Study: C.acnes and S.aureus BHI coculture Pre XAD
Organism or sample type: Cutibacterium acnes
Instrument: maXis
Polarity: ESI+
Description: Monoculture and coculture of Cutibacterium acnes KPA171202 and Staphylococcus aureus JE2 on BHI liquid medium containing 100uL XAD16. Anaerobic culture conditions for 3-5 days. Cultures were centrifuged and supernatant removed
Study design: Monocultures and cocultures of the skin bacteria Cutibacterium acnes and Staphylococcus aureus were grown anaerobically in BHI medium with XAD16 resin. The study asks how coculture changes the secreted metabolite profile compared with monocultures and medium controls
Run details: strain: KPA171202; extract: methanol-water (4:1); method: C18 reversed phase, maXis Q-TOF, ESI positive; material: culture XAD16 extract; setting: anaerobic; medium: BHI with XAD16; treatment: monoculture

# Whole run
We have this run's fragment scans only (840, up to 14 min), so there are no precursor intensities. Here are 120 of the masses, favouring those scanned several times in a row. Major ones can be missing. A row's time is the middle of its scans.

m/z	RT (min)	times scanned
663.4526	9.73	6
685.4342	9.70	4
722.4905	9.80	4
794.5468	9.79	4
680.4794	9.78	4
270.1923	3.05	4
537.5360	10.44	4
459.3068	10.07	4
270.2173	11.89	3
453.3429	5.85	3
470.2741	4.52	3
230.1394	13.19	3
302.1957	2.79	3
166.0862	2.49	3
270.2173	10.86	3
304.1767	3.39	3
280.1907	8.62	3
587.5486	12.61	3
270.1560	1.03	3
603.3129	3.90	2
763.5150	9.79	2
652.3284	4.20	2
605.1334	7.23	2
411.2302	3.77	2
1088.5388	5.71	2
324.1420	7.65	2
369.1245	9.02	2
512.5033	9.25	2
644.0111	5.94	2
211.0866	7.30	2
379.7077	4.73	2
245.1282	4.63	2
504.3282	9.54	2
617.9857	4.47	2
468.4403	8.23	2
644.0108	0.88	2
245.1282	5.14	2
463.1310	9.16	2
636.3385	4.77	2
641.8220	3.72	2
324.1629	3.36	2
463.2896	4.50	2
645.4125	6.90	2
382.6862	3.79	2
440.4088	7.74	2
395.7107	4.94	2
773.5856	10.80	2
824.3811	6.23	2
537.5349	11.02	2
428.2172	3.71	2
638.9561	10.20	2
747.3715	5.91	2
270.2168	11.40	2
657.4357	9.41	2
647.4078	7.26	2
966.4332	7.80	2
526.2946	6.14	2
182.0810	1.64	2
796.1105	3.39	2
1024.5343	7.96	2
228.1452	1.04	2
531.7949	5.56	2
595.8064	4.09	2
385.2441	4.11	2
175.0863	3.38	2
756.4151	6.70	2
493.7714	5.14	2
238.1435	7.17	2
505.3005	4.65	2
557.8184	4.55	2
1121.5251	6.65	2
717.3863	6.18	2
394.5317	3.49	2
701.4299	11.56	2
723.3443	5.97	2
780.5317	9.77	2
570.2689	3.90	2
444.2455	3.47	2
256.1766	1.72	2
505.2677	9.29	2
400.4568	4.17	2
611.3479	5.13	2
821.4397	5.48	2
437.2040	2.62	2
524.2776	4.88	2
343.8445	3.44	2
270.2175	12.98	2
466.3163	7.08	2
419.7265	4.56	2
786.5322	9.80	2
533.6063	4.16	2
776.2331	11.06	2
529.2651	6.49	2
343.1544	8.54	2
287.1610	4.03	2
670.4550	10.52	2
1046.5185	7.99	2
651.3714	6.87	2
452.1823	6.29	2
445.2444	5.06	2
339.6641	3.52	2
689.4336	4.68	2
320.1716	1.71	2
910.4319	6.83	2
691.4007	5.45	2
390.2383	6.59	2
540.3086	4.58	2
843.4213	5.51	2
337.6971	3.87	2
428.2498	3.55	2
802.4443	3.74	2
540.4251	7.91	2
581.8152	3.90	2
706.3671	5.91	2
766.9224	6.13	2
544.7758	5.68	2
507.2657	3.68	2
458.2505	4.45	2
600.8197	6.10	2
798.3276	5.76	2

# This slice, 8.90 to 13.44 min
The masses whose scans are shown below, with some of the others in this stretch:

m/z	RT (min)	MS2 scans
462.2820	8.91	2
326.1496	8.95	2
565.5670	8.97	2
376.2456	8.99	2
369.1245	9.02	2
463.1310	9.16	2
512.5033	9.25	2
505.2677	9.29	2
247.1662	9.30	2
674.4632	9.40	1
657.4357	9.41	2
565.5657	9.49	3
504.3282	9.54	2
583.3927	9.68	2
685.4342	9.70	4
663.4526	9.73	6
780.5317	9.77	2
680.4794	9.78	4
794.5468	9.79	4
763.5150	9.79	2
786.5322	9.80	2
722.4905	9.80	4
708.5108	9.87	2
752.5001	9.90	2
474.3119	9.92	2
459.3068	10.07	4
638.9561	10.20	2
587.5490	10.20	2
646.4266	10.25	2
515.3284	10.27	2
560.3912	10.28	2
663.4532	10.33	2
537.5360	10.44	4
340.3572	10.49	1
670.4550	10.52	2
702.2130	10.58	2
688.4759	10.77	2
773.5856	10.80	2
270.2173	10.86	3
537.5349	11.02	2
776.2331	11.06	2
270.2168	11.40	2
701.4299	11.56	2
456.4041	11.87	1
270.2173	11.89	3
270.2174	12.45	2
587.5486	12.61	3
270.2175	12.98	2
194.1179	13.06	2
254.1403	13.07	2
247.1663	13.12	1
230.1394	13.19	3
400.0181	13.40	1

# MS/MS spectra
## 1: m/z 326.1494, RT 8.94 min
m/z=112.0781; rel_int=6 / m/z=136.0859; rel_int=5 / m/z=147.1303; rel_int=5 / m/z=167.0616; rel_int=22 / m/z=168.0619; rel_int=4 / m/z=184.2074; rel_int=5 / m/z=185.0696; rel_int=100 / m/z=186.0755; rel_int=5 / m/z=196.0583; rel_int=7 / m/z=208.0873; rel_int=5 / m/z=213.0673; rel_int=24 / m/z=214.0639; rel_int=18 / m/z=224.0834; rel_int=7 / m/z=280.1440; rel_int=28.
Ion C18H20N3O3+, likely [M+H]+ of C18H19N3O3; structure open. This scan alone may not settle the call. Estimated probability 0.93.
Peak assignments:
  280.1440: C17H18N3O+ (loss of CH2O2)
  208.0873: C13H10N3+
  185.0696: C11H9N2O+
  136.0859: C7H10N3+
Ranked candidates for C18H19N3O3 [M+H]+:
  CCC(C)C(NC(=O)c1cc2c(cn1)[nH]c1ccccc12)C(=O)O: 0.10
  CCC(C)C(NC(=O)c1nccc2c1[nH]c1ccccc12)C(=O)O (in silico): 0.09
  CC(C)CC(NC(=O)c1cc2c(cn1)[nH]c1ccccc12)C(=O)O: 0.04
  something else: 0.77

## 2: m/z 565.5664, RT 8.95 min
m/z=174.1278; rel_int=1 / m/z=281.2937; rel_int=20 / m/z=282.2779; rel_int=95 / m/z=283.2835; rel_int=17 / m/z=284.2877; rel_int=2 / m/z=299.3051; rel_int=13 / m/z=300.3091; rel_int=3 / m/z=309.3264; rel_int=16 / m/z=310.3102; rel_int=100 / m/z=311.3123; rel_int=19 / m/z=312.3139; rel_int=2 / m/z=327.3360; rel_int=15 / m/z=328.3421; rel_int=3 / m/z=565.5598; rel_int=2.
Likely N-[2-(hexadecanoylamino)ethyl]octadecanamide, CCCCCCCCCCCCCCCCCC(=O)NCCNC(=O)CCCCCCCCCCCCCCC or a close isomer (C36H72N2O2, [M+H]+). Estimated probability 0.73. Class: Fatty Acyls.
Peak assignments:
  565.5598: precursor
  327.3360: C20H43N2O+
  310.3102: C20H40NO+
  309.3264: C20H41N2+
  299.3051: C18H39N2O+
  282.2779: C18H36NO+
  281.2937: C18H37N2+

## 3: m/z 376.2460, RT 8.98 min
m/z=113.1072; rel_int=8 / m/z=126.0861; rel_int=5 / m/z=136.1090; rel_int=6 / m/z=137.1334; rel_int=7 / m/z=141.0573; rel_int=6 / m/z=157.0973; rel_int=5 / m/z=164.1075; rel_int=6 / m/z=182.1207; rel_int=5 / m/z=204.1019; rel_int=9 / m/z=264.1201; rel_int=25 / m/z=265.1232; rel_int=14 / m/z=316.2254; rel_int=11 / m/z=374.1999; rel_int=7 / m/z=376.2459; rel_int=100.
Ion formula probably C20H35NNaO4+. This scan alone may not settle the call. Estimated probability 0.79.
Peak assignments:
  376.2459: precursor
  264.1201: C12H19NNaO4+
  204.1019: C12H14NO2+
  164.1075: C10H14NO+
  141.0573: C10H7N+•
  136.1090: C7H15NNa+

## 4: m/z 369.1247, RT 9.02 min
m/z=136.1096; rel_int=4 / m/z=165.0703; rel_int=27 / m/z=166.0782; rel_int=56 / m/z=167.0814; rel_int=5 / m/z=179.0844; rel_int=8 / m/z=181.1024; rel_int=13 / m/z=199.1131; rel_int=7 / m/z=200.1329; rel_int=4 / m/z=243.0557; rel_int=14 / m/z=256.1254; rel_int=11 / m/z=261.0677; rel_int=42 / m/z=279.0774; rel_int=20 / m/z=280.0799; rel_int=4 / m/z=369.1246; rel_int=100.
Ion C21H22O4P+, likely [M+H]+ of C21H21O4P; structure open. Estimated probability 0.99. Class: Organic phosphoric acids and derivatives.
Peak assignments:
  369.1246: precursor
  279.0774: C14H16O4P+ (loss of C7H6)
  261.0677: C14H14O3P+
  256.1254: C20H16+•
  179.0844: C14H11+
  166.0782: C13H10+•
  165.0703: C13H9+
Ranked candidates for C21H21O4P [M+H]+:
  Tri-o-tolyl phosphate, Cc1ccccc1OP(=O)(Oc1ccccc1C)Oc1ccccc1C: 0.21
  Tris(4-methylphenyl) phosphate, Cc1ccc(OP(=O)(Oc2ccc(C)cc2)Oc2ccc(C)cc2)cc1: 0.15
  Tri-m-Tolyl Phosphate, Cc1cccc(OP(=O)(Oc2cccc(C)c2)Oc2cccc(C)c2)c1: 0.11
  Cc1ccc(OP(=O)(Oc2cccc(C)c2)Oc2cccc(C)c2)cc1: 0.03
  something else: 0.50

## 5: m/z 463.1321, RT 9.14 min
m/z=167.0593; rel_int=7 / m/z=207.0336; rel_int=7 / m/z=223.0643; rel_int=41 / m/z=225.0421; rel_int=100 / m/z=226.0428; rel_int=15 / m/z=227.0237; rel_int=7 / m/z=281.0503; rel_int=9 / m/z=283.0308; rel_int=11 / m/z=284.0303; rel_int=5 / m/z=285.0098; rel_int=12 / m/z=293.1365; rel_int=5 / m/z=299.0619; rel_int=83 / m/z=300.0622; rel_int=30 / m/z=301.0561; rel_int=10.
Likely siloxane background ion. Estimated probability 0.92.

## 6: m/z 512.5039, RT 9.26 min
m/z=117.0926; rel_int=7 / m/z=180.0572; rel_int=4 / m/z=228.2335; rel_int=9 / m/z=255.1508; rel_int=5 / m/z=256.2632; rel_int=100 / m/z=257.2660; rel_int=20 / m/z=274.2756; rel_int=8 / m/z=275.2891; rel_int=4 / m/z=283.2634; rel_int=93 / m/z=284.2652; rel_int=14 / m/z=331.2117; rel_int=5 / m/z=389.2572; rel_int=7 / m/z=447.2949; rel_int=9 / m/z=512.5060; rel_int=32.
The ion is C32H66NO3+. This scan alone may not settle the call. Estimated probability 0.96.
Peak assignments:
  512.5060: precursor
  283.2634: C18H35O2+
  256.2632: C16H34NO+
Ranked candidates for C32H65NO3 [M+H]+:
  2-[dodecyl(2-hydroxyethyl)amino]ethyl hexadecanoate, CCCCCCCCCCCCCCCC(=O)OCCN(CCO)CCCCCCCCCCCC: 0.10
  something else: 0.90

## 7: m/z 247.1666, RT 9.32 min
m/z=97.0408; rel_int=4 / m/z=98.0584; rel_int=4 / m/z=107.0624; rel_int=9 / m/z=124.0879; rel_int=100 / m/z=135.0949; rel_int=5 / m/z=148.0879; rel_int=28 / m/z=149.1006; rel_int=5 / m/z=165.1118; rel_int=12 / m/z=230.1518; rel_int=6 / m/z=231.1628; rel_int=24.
Ion formula probably C12H19N6+. This scan alone may not settle the call.

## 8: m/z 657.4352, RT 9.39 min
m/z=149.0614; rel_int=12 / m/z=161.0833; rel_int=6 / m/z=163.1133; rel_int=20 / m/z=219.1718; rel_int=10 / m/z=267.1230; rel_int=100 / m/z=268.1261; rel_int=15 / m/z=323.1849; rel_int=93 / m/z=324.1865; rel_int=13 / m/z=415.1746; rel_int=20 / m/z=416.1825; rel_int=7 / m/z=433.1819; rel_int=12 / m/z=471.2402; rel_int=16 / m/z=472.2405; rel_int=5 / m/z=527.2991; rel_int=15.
[M+H]+ of C39H60O8; best candidate, uncertain: CC(C)(C)c1cc(CCC(=O)OCC(CO)(CO)COC(=O)CCc2cc(C(C)(C)C)c(O)c(C(C)(C)C)c2)cc(C(C)(C)C)c1O. Estimated probability 0.64. Class: Benzene and substituted derivatives.
Peak assignments:
  527.2991: C31H43O7+
  415.1746: C23H27O7+
  323.1849: C18H27O5+
  267.1230: C14H19O5+
Ranked candidates for C39H60O8 [M+H]+:
  CC(C)(C)c1cc(CCC(=O)OCC(CO)(CO)COC(=O)CCc2cc(C(C)(C)C)c(O)c(C(C)(C)C)c2)cc(C(C)(C)C)c1O: 0.64
  CC(C)(C)c1cc(CCC(=O)OCC(C)(COC(=O)CCc2cc(C(C)(C)C)c(O)c(C(C)(C)C)c2)C(O)O)cc(C(C)(C)C)c1O: 0.07
  something else: 0.29

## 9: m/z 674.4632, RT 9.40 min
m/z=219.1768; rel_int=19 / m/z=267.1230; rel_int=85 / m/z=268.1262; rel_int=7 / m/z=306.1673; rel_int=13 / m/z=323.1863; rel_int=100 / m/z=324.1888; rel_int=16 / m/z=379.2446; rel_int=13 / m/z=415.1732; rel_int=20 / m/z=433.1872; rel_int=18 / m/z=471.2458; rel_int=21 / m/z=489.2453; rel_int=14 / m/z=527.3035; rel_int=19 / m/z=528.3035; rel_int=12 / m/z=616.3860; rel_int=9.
Elutes with scan 8, and the two masses fit one molecule, C39H60O8, as [M+H]+ there and [M+NH4]+ here. Likely CC(C)(C)c1cc(CCC(=O)OCC(CO)(CO)COC(=O)CCc2cc(C(C)(C)C)c(O)c(C(C)(C)C)c2)cc(C(C)(C)C)c1O (C39H60O8, [M+NH4]+). Estimated probability 0.72. Class: Benzene and substituted derivatives. This scan alone may not settle the call.
Peak assignments:
  616.3860: C35H54NO8+ (loss of C4H10)
  489.2453: C27H37O8+
  433.1872: C23H29O8+
  323.1863: C18H27O5+
  267.1230: C14H19O5+
Ranked candidates for C39H60O8 [M+NH4]+:
  CC(C)(C)c1cc(CCC(=O)OCC(CO)(CO)COC(=O)CCc2cc(C(C)(C)C)c(O)c(C(C)(C)C)c2)cc(C(C)(C)C)c1O: 0.72
  something else: 0.28

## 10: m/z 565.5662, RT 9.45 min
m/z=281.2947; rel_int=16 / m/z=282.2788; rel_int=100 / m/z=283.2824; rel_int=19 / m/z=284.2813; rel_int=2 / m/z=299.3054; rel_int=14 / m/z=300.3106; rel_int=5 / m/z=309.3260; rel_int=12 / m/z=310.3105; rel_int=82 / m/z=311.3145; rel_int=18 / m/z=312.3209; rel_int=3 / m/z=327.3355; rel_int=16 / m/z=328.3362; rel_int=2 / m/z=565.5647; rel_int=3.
Likely N-[2-(hexadecanoylamino)ethyl]octadecanamide, CCCCCCCCCCCCCCCCCC(=O)NCCNC(=O)CCCCCCCCCCCCCCC or a close isomer (C36H72N2O2, [M+H]+). Estimated probability 0.73. Class: Fatty Acyls.
Peak assignments:
  565.5647: precursor
  327.3355: C20H43N2O+
  310.3105: C20H40NO+
  309.3260: C20H41N2+
  299.3054: C18H39N2O+
  282.2788: C18H36NO+
  281.2947: C18H37N2+

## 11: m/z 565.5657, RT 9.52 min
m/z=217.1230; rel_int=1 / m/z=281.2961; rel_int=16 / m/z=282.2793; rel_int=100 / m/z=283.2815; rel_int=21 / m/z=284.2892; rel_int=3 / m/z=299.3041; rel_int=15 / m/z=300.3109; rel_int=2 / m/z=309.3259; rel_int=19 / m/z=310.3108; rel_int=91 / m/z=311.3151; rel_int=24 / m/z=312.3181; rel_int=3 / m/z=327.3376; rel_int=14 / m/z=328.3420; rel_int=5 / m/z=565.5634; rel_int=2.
Likely N-[2-(hexadecanoylamino)ethyl]octadecanamide, CCCCCCCCCCCCCCCCCC(=O)NCCNC(=O)CCCCCCCCCCCCCCC or a close isomer (C36H72N2O2, [M+H]+). Estimated probability 0.73. Class: Fatty Acyls.
Peak assignments:
  565.5634: precursor
  327.3376: C20H43N2O+
  310.3108: C20H40NO+
  309.3259: C20H41N2+
  299.3041: C18H39N2O+
  282.2793: C18H36NO+

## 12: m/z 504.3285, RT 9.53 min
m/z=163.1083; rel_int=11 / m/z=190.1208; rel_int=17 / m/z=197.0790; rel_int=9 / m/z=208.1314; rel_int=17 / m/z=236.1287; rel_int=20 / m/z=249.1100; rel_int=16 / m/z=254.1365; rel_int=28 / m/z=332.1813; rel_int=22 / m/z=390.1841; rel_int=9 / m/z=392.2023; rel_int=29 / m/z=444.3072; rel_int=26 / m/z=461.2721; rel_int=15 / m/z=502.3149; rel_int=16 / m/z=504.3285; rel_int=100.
Mass differences fit C2H4O2 to 444.3072. No confident formula. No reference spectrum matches.

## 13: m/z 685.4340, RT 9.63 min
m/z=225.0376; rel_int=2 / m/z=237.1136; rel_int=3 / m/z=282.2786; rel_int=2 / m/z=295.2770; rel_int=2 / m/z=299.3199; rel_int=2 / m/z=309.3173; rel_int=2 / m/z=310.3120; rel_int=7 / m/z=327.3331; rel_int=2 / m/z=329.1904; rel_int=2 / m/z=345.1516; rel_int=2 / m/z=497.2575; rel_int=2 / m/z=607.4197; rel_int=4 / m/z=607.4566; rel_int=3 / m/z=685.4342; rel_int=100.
The ion is C42H63NaO4P+. Another ion of the same compound would help confirm this.

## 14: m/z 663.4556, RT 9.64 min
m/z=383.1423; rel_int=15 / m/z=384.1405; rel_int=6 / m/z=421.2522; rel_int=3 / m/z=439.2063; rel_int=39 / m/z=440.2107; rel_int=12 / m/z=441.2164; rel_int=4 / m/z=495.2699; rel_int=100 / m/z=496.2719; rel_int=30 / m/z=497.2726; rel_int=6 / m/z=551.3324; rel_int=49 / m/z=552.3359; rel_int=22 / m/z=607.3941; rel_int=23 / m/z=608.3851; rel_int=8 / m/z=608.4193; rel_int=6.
Mass differences fit C4H8 to 607.3941. Formula candidates: C49H59O+, score 0.33; C33H69NaO9P+, score 0.13. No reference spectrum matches.

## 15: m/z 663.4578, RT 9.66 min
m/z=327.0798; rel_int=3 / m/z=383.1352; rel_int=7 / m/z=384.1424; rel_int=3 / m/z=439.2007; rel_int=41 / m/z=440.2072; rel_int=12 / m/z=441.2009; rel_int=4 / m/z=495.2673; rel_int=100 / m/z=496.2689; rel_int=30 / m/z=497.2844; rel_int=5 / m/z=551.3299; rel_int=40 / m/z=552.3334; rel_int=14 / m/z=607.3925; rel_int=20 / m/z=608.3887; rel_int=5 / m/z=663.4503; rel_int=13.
Likely Tris(2,4-di-tert-butylphenyl)phosphate, CC(C)(C)c1ccc(OP(=O)(Oc2ccc(C(C)(C)C)cc2C(C)(C)C)Oc2ccc(C(C)(C)C)cc2C(C)(C)C)c(C(C)(C)C)c1 (C42H63O4P, [M+H]+). Estimated probability 0.83. Class: Organic phosphoric acids and derivatives.
Peak assignments:
  663.4503: precursor
  607.3925: C38H56O4P+ (loss of C4H8)
  551.3299: C34H48O4P+
  495.2673: C30H40O4P+
  439.2007: C26H32O4P+
Ranked candidates for C42H63O4P [M+H]+:
  Tris(2,4-di-tert-butylphenyl)phosphate, CC(C)(C)c1ccc(OP(=O)(Oc2ccc(C(C)(C)C)cc2C(C)(C)C)Oc2ccc(C(C)(C)C)cc2C(C)(C)C)c(C(C)(C)C)c1: 0.83
  something else: 0.17

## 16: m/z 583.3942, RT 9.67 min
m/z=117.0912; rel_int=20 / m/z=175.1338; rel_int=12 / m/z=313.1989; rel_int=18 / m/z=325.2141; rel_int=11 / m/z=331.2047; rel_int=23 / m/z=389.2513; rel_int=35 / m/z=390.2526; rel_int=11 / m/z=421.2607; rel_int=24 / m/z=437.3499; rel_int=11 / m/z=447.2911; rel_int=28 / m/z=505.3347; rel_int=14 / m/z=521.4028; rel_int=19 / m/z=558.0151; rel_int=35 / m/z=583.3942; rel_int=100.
Low-mass fragments fit 117.0912 C6H13O2+. No confident formula. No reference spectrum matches.

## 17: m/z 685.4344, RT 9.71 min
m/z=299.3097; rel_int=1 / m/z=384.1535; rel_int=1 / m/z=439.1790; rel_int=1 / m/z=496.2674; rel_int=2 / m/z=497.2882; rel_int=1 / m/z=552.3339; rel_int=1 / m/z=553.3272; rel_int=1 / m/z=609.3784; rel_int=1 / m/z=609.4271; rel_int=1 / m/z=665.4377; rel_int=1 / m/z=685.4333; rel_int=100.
Elutes with scan 15, and the two masses fit one molecule, C42H63O4P, as [M+H]+ there and [M+Na]+ here. That would make the ion C42H63NaO4P+.

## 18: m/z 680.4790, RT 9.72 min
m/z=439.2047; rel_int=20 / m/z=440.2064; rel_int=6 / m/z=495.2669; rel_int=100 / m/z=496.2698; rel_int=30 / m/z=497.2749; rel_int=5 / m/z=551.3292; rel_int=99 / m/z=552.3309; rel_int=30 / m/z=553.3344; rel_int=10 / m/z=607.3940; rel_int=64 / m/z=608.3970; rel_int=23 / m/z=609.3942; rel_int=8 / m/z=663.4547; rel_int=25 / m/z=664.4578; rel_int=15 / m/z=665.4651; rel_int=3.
Appears at about the same time as scan 15, and together they fit one molecule, C42H63O4P, as [M+H]+ there and [M+NH4]+ here. Likely Tris(2,4-di-tert-butylphenyl)phosphate, CC(C)(C)c1ccc(OP(=O)(Oc2ccc(C(C)(C)C)cc2C(C)(C)C)Oc2ccc(C(C)(C)C)cc2C(C)(C)C)c(C(C)(C)C)c1 (C42H63O4P, [M+NH4]+). Estimated probability 0.80. Class: Organic phosphoric acids and derivatives.
Peak assignments:
  664.4578: C42H65O4P+•
  663.4547: C42H64O4P+ (loss of NH3)
  551.3292: C34H48O4P+
  495.2669: C30H40O4P+
  439.2047: C26H32O4P+
Ranked candidates for C42H63O4P [M+NH4]+:
  Tris(2,4-di-tert-butylphenyl)phosphate, CC(C)(C)c1ccc(OP(=O)(Oc2ccc(C(C)(C)C)cc2C(C)(C)C)Oc2ccc(C(C)(C)C)cc2C(C)(C)C)c(C(C)(C)C)c1: 0.80
  something else: 0.20

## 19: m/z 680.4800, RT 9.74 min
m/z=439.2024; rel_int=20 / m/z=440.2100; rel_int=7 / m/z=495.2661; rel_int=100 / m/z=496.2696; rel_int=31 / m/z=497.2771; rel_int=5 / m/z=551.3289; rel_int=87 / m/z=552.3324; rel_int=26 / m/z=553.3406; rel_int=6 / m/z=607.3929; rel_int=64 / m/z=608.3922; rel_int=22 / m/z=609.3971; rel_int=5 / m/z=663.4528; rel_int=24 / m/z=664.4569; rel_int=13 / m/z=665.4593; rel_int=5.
Comes out with scan 15, and together they fit one molecule, C42H63O4P, as [M+H]+ there and [M+NH4]+ here. Likely Tris(2,4-di-tert-butylphenyl)phosphate, CC(C)(C)c1ccc(OP(=O)(Oc2ccc(C(C)(C)C)cc2C(C)(C)C)Oc2ccc(C(C)(C)C)cc2C(C)(C)C)c(C(C)(C)C)c1 (C42H63O4P, [M+NH4]+). Estimated probability 0.80. Class: Organic phosphoric acids and derivatives.
Peak assignments:
  664.4569: C42H65O4P+•
  663.4528: C42H64O4P+ (loss of NH3)
  607.3929: C38H56O4P+ (loss of C4H11N)
  553.3406: C34H50O4P+
  551.3289: C34H48O4P+
  495.2661: C30H40O4P+
  439.2024: C26H32O4P+
Ranked candidates for C42H63O4P [M+NH4]+:
  Tris(2,4-di-tert-butylphenyl)phosphate, CC(C)(C)c1ccc(OP(=O)(Oc2ccc(C(C)(C)C)cc2C(C)(C)C)Oc2ccc(C(C)(C)C)cc2C(C)(C)C)c(C(C)(C)C)c1: 0.80
  something else: 0.20

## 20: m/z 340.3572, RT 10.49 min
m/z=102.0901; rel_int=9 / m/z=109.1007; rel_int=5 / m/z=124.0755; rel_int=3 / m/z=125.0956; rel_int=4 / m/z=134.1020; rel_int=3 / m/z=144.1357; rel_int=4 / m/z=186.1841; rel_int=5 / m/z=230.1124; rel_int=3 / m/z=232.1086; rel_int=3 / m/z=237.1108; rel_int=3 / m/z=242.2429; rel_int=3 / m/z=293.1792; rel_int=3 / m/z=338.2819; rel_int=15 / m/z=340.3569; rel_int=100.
Low-mass fragments fit 124.0755 C7H10NO+, 109.1007 C8H13+. No confident formula. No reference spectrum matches.

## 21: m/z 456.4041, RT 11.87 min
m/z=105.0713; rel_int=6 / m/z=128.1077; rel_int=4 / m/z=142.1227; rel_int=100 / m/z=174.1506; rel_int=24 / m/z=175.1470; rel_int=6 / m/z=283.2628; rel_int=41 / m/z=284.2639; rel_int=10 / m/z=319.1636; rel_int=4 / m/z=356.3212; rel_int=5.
Ion formula probably C27H54NO4+. Estimated probability 0.62.
Peak assignments:
  283.2628: C18H35O2+
  175.1470: C13H19+
  142.1227: C8H16NO+
  128.1077: C7H14NO+

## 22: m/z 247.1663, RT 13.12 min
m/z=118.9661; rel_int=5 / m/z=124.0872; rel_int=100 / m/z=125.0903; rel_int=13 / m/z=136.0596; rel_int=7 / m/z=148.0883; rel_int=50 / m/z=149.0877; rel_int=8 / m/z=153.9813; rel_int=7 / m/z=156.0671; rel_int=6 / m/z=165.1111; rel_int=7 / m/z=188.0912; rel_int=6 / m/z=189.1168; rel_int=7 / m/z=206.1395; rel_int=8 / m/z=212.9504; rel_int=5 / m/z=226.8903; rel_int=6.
The ion is C12H19N6+. Another ion of the same compound would help confirm this. Estimated probability 0.98.
Peak assignments:
  206.1395: C10H16N5+ (loss of C2H3N)
  124.0872: C6H10N3+

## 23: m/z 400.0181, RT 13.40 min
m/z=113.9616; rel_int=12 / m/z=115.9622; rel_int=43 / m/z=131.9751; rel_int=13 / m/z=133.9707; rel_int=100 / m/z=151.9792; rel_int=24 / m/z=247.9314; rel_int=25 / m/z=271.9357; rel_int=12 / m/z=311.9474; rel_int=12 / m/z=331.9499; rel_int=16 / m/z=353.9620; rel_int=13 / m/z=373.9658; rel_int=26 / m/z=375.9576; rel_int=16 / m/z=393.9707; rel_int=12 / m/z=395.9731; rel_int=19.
Likely inorganic or metal-containing ion. Estimated probability 0.80.

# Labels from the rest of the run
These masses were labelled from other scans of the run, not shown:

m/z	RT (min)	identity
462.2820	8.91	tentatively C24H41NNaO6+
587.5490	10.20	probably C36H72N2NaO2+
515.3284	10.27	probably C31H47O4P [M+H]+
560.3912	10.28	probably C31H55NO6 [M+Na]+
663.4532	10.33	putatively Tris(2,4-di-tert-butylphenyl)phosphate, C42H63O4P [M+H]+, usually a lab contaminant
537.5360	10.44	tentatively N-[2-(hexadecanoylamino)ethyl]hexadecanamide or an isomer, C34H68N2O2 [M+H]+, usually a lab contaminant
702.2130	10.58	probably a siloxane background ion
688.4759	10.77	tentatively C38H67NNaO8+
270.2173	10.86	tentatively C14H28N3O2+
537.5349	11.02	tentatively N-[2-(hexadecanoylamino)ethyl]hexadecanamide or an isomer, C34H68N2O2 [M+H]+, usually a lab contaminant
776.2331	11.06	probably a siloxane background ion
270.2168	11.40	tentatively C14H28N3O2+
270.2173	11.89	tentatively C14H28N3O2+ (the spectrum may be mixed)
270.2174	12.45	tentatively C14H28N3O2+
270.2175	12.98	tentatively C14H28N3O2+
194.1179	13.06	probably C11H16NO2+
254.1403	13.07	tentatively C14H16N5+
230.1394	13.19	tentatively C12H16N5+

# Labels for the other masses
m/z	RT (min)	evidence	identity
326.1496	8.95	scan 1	probably C18H19N3O3 [M+H]+
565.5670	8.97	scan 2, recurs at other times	likely N-[2-(hexadecanoylamino)ethyl]octadecanamide or an isomer, C36H72N2O2 [M+H]+, usually a lab contaminant (perhaps background, or a peak's tail)
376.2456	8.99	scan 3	tentatively C20H35NNaO4+
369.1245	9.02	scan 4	probably C21H21O4P [M+H]+
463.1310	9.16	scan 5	probably a siloxane background ion
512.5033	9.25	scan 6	probably C32H66NO3+
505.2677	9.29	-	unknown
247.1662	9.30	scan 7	tentatively C12H19N6+
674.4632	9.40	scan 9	likely CC(C)(C)c1cc(CCC(=O)OCC(CO)(CO)COC(=O)CCc2cc(C(C)(C)C)c(O)c(C(C)(C)C)c2)cc(C(C)(C)C)c1O, C39H60O8 [M+NH4]+, usually a lab contaminant
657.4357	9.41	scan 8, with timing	probably [M+H]+ of the molecule that gives 674.4632 (C39H60O8), usually a lab contaminant
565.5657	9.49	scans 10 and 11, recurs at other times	likely N-[2-(hexadecanoylamino)ethyl]octadecanamide or an isomer, C36H72N2O2 [M+H]+, usually a lab contaminant (perhaps background, or a peak's tail)
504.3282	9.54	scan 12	unknown
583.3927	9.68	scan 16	unknown
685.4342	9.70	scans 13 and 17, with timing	probably [M+Na]+ of the molecule that gives 663.4526 (likely Tris(2,4-di-tert-butylphenyl)phosphate), usually a lab contaminant
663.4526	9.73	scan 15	likely Tris(2,4-di-tert-butylphenyl)phosphate, C42H63O4P [M+H]+, usually a lab contaminant
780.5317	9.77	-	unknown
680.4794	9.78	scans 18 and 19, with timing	probably [M+NH4]+ of the molecule that gives 663.4526 (likely Tris(2,4-di-tert-butylphenyl)phosphate), usually a lab contaminant
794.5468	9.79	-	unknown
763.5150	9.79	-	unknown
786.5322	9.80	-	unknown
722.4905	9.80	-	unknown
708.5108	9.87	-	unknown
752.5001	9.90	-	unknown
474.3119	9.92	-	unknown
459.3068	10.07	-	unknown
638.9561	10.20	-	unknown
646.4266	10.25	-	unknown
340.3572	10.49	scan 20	unknown
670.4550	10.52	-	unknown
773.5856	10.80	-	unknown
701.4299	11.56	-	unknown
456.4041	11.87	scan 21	tentatively C27H54NO4+
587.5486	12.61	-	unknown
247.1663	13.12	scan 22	probably C12H19N6+
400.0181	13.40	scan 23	probably an inorganic or metal-containing ion

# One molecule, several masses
- At 9.40 min, 2 masses probably come from one molecule, likely CC(C)(C)c1cc(CCC(=O)OCC(CO)(CO)COC(=O)CCc2cc(C(C)(C)C)c(O)c(C(C)(C)C)c2)cc(C(C)(C)C)c1O (C39H60O8), usually a lab contaminant: 674.4632 [M+NH4]+ and 657.4357 [M+H]+.
- At 9.73 min, 3 masses probably come from one molecule, likely Tris(2,4-di-tert-butylphenyl)phosphate (C42H63O4P), usually a lab contaminant: 663.4526 [M+H]+, 685.4342 [M+Na]+ and 680.4794 [M+NH4]+.